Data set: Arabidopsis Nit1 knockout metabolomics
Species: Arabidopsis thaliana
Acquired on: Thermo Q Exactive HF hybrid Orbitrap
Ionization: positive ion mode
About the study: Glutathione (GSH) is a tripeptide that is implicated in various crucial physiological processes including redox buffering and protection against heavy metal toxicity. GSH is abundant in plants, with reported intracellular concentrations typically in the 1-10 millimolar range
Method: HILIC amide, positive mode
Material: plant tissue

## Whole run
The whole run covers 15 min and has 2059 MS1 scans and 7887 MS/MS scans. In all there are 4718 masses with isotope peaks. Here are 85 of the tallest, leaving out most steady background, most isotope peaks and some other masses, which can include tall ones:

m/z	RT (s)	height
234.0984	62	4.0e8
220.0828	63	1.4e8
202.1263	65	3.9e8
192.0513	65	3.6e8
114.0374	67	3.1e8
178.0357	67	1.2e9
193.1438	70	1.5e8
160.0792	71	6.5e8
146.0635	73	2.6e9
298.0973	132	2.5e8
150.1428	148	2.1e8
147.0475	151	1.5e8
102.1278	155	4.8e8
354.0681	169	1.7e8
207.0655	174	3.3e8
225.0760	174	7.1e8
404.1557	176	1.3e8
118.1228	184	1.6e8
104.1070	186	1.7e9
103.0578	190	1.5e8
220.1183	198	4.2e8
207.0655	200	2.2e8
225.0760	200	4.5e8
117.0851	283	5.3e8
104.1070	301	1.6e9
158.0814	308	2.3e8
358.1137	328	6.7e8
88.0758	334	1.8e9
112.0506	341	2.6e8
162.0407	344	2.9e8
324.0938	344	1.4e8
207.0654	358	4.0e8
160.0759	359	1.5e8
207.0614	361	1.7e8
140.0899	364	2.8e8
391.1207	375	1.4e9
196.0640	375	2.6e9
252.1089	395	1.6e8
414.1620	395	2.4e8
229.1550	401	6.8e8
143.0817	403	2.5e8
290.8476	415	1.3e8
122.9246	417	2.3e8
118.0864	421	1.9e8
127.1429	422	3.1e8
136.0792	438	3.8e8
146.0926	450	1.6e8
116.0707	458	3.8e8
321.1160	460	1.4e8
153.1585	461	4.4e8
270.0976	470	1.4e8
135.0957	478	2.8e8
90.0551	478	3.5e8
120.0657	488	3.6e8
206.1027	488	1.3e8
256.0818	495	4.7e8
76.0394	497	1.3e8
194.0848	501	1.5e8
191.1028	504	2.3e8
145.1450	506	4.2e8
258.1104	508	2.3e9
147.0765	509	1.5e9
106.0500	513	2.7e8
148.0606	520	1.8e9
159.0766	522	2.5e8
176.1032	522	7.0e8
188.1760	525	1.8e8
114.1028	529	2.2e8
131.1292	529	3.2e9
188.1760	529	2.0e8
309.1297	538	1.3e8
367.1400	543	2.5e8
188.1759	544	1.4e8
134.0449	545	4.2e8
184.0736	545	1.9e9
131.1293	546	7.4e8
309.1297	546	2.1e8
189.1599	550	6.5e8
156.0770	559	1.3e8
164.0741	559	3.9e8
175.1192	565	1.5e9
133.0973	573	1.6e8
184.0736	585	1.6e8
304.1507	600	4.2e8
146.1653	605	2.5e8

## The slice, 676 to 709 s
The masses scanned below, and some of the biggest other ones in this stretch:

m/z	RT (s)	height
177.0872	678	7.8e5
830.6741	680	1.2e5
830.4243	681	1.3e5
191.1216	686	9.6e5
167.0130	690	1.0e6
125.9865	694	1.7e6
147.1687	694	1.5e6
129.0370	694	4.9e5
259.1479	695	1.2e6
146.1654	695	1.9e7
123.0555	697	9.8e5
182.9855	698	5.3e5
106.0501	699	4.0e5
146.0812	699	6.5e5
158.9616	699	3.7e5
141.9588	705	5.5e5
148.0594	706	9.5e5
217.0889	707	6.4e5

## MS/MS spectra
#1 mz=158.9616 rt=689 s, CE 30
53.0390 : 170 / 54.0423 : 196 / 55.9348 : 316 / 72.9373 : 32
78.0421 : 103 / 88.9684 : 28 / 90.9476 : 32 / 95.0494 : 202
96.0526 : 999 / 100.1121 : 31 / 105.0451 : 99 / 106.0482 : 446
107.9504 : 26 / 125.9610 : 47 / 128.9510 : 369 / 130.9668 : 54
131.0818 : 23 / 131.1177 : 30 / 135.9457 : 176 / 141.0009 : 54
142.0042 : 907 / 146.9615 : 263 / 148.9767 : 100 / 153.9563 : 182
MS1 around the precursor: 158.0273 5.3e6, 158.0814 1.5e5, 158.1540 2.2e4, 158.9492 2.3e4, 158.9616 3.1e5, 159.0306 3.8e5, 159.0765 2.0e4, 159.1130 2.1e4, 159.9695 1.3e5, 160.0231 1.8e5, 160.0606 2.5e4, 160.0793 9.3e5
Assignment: Losses from the precursor: CH2O to 128.9510. Formula: undetermined. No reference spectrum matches. The spectrum may be mixed.

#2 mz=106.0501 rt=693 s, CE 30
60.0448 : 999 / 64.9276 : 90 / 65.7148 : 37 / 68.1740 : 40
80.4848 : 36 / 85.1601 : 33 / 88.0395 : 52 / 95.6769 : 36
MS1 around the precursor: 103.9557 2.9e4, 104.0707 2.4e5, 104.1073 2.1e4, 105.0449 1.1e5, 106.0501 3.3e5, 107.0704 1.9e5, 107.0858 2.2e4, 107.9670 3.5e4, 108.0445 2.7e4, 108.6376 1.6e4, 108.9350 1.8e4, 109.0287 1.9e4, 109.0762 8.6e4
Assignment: Tentatively SERINE, NC(CO)C(=O)O (C3H7NO3, [M+H]+). Class: Carboxylic acids and derivatives.
Chance of each structure for C3H7NO3 [M+H]+: SERINE, NC(CO)C(=O)O 62%; none of these 38%
Fragment ions: 60.0448 C2H6NO+ (CH2O2 lost); 88.0395 C3H6NO2+ (H2O lost)

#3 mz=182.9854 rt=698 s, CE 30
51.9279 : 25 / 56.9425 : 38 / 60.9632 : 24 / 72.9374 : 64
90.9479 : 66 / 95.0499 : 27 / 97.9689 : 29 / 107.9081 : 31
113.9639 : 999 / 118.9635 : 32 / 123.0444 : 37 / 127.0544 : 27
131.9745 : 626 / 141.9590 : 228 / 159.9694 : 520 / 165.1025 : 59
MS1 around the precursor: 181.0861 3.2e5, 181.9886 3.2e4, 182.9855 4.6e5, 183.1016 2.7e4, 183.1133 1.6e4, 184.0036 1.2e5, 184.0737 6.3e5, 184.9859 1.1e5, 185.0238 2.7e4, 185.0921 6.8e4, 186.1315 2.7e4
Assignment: Reads as inorganic or metal-containing ion.

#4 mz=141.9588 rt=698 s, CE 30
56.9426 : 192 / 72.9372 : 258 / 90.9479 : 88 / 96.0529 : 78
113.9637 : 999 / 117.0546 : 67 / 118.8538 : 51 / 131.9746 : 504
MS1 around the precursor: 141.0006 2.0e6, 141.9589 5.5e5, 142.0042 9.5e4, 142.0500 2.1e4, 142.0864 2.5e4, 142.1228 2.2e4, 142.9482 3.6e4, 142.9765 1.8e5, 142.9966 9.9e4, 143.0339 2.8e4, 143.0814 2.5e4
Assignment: Reads as inorganic or metal-containing ion.

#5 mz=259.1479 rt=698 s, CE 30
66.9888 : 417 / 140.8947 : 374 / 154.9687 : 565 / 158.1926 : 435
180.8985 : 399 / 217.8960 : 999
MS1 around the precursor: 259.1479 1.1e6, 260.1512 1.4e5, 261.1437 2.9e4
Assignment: Reads as inorganic or metal-containing ion. This scan alone may not settle the call.

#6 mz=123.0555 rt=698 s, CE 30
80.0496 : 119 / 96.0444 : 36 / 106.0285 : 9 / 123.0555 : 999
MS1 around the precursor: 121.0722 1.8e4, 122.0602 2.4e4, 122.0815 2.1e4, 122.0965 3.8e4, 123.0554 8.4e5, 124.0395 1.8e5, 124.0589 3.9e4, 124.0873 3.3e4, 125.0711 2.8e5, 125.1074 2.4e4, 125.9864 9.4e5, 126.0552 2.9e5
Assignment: [M+H]+ of C6H6N2O, probably Nicotinamide, NC(=O)c1cccnc1. Class: Pyridines and derivatives.
Chance of each structure for C6H6N2O [M+H]+: Nicotinamide, NC(=O)c1cccnc1 75%; none of these 25%
Fragment ions: 80.0496 C5H6N+ (HNCO lost); 96.0444 C5H6NO+ (HCN lost); 106.0285 C6H4NO+ (NH3 lost); 123.0555 precursor

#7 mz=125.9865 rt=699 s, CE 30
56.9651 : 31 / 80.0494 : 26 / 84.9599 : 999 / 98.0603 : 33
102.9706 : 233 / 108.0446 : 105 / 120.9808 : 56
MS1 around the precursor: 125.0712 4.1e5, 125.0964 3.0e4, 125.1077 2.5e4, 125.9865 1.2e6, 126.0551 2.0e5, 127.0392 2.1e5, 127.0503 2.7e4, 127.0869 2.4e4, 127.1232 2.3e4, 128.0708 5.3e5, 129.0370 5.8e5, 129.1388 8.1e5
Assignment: Likely calcium adduct ion: CaC3H4NO2+.

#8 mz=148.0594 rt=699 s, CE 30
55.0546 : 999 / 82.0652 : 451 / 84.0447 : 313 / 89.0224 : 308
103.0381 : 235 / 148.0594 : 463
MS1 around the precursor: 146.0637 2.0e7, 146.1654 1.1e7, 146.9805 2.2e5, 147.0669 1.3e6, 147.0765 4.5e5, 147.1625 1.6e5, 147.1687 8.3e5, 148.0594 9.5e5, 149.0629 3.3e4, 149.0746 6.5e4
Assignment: Losses from the precursor: CH3NO to 103.0381. Fragments with one fitting formula: 84.0447 C4H6NO+, 82.0652 C5H8N+. Formula: undetermined. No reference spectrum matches.

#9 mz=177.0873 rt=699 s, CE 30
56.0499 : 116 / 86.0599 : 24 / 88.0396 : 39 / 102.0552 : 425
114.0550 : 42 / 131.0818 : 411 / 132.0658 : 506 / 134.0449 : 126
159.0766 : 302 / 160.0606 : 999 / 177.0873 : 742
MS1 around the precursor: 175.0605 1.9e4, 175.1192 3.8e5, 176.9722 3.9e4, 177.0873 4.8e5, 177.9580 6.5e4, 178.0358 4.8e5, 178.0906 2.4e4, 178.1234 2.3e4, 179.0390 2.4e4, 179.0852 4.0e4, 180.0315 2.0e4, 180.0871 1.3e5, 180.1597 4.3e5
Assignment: [M+H]+ of C6H12N2O4, probably 2-[2-aminoethyl(carboxymethyl)amino]acetic acid, NCCN(CC(=O)O)CC(=O)O. Class: Carboxylic acids and derivatives.
Chance of each structure for C6H12N2O4 [M+H]+: 2-[2-aminoethyl(carboxymethyl)amino]acetic acid, NCCN(CC(=O)O)CC(=O)O 71%; Ethylenediaminediacetic acid, O=C(O)CNCCNCC(=O)O 4%; none of these 25%
Fragment ions: 56.0499 C3H6N+ (C3H7NO4 lost); 102.0552 C4H8NO2+ (C2H5NO2 lost); 114.0550 C5H8NO2+ (CH5NO2 lost); 131.0818 C5H11N2O2+ (CH2O2 lost); 132.0658 C5H10NO3+ (CH3NO lost); 134.0449 C4H8NO4+ (C2H5N lost); 159.0766 C6H11N2O3+ (H2O lost); 160.0606 C6H10NO4+ (NH3 lost); 177.0873 precursor

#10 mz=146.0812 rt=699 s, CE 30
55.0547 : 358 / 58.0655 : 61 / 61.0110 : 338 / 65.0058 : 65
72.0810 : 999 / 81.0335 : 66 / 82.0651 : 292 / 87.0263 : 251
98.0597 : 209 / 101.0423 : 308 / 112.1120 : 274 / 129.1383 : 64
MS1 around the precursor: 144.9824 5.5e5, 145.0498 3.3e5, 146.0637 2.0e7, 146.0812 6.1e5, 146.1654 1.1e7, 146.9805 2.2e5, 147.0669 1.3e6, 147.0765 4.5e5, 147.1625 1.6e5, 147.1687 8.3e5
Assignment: C6H12NO3+; most likely C6H11NO3 as [M+H]+. No structure assigned. Class: Carboxylic acids and derivatives. The spectrum may be mixed.
Chance of each structure for C6H11NO3 [M+H]+: 2-formamido-3-methylbutanoic acid, CC(C)C(NC=O)C(=O)O 7%; 3-amino-4-methyl-2-oxopentanoic acid, CC(C)C(N)C(=O)C(=O)O 5%; N-Isobutyrylglycine, CC(C)C(=O)NCC(=O)O 4%; none of these 84%
Fragment ions: 55.0547 C4H7+ (C2H5NO3 lost); 58.0655 C3H8N+ (C3H4O3 lost); 72.0810 C4H10N+ (C2H2O3 lost); 81.0335 C5H5O+; 82.0651 C5H8N+ (CH2O2 + H2O lost); 98.0597 C5H8NO+ (CH4O2 lost)

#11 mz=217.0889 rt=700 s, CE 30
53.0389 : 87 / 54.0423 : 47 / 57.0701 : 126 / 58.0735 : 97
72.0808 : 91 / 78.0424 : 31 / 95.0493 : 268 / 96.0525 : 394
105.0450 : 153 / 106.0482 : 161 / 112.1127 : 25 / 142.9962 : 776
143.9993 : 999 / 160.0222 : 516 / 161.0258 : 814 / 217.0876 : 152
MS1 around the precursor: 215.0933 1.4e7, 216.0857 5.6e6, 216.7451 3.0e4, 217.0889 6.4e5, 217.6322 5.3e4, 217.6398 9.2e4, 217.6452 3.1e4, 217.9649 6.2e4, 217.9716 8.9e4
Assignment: Likely magnesium adduct ion: MgC4H16N3O4Na+.

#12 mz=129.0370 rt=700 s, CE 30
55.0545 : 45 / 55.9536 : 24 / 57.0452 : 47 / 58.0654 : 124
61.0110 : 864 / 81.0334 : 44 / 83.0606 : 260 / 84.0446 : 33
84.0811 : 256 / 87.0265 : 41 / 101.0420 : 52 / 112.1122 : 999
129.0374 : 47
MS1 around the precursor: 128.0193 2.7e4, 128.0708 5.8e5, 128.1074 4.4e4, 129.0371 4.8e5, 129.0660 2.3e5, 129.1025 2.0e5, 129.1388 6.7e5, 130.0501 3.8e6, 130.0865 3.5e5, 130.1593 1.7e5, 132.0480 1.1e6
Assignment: Fragments with one fitting formula: 83.0606 C4H7N2+. Formula: undetermined. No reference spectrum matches. The spectrum may be mixed.

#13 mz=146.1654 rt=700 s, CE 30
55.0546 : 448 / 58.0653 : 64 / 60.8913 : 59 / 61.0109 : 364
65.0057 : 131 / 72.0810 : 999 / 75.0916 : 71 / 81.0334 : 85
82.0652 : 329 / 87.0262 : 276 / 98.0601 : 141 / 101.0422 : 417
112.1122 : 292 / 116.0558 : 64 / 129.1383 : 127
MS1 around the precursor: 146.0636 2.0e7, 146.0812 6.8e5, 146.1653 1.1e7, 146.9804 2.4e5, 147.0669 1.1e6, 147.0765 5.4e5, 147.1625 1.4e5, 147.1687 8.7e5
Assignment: Tentatively spermidine, NCCCCNCCCN (C7H19N3, [M+H]+). The spectrum may be mixed.

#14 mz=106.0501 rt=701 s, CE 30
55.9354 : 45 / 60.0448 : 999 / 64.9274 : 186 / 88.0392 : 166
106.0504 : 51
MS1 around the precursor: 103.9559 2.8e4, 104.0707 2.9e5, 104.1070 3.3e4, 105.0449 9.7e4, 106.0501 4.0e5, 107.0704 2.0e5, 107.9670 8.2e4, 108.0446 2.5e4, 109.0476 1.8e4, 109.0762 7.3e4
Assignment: Tentatively SERINE, NC(CO)C(=O)O (C3H7NO3, [M+H]+). Class: Carboxylic acids and derivatives.
Chance of each structure for C3H7NO3 [M+H]+: SERINE, NC(CO)C(=O)O 62%; none of these 38%
Fragment ions: 60.0448 C2H6NO+ (CH2O2 lost); 88.0392 C3H6NO2+ (H2O lost); 106.0504 precursor

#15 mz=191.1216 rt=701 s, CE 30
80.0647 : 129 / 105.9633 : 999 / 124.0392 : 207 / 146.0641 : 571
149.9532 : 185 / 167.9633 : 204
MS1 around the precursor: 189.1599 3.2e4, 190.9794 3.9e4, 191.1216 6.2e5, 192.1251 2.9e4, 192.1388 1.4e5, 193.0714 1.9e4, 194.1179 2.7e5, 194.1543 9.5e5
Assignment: Reads as inorganic or metal-containing ion. This scan alone may not settle the call.

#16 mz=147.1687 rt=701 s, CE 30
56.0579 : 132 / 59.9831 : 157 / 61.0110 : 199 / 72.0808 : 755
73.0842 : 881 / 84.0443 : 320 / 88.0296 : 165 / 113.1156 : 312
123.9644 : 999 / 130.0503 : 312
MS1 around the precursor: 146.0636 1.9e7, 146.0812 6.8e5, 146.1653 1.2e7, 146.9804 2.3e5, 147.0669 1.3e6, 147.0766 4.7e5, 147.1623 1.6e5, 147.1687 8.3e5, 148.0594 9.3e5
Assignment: Ion formula C7H20N3+; adduct and structure open. What was isolated is the M+1 isotope of that ion. The spectrum may be mixed.

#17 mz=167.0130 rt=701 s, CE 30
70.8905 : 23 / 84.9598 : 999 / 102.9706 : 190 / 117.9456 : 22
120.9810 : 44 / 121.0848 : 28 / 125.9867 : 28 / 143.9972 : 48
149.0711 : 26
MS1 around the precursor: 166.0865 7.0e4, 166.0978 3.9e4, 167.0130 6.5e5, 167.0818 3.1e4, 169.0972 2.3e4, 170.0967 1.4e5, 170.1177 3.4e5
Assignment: Reads as inorganic or metal-containing ion.

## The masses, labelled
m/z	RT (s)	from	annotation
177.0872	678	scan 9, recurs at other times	likely 2-[2-aminoethyl(carboxymethyl)amino]acetic acid, C6H12N2O4 [M+H]+, usually a lab contaminant (perhaps background, or a peak's tail)
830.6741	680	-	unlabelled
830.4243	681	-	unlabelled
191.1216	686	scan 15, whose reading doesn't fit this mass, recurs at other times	unlabelled (perhaps background, or a peak's tail)
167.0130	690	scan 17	probably an inorganic or metal-containing ion
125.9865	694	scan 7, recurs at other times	probably a calcium adduct ion (perhaps background, or a peak's tail)
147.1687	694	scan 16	perhaps an isotope peak of C7H20N3+
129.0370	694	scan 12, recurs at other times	unlabelled (perhaps background, or a peak's tail)
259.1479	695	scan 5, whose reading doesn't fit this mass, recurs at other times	unlabelled (perhaps background, or a peak's tail)
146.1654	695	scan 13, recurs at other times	tentatively spermidine, C7H19N3 [M+H]+ (the spectrum may be mixed) (perhaps background, or a peak's tail)
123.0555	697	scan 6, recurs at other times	likely Nicotinamide, C6H6N2O [M+H]+ (perhaps background, or a peak's tail)
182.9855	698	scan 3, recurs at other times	probably an inorganic or metal-containing ion (perhaps background, or a peak's tail)
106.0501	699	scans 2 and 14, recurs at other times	tentatively SERINE, C3H7NO3 [M+H]+ (perhaps background, or a peak's tail)
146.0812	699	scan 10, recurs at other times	probably C6H11NO3 [M+H]+ (the spectrum may be mixed) (perhaps background, or a peak's tail)
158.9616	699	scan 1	unlabelled
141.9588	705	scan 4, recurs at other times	probably an inorganic or metal-containing ion (perhaps background, or a peak's tail)
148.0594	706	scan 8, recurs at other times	unlabelled (perhaps background, or a peak's tail)
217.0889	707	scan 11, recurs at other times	probably a magnesium adduct ion (perhaps background, or a peak's tail)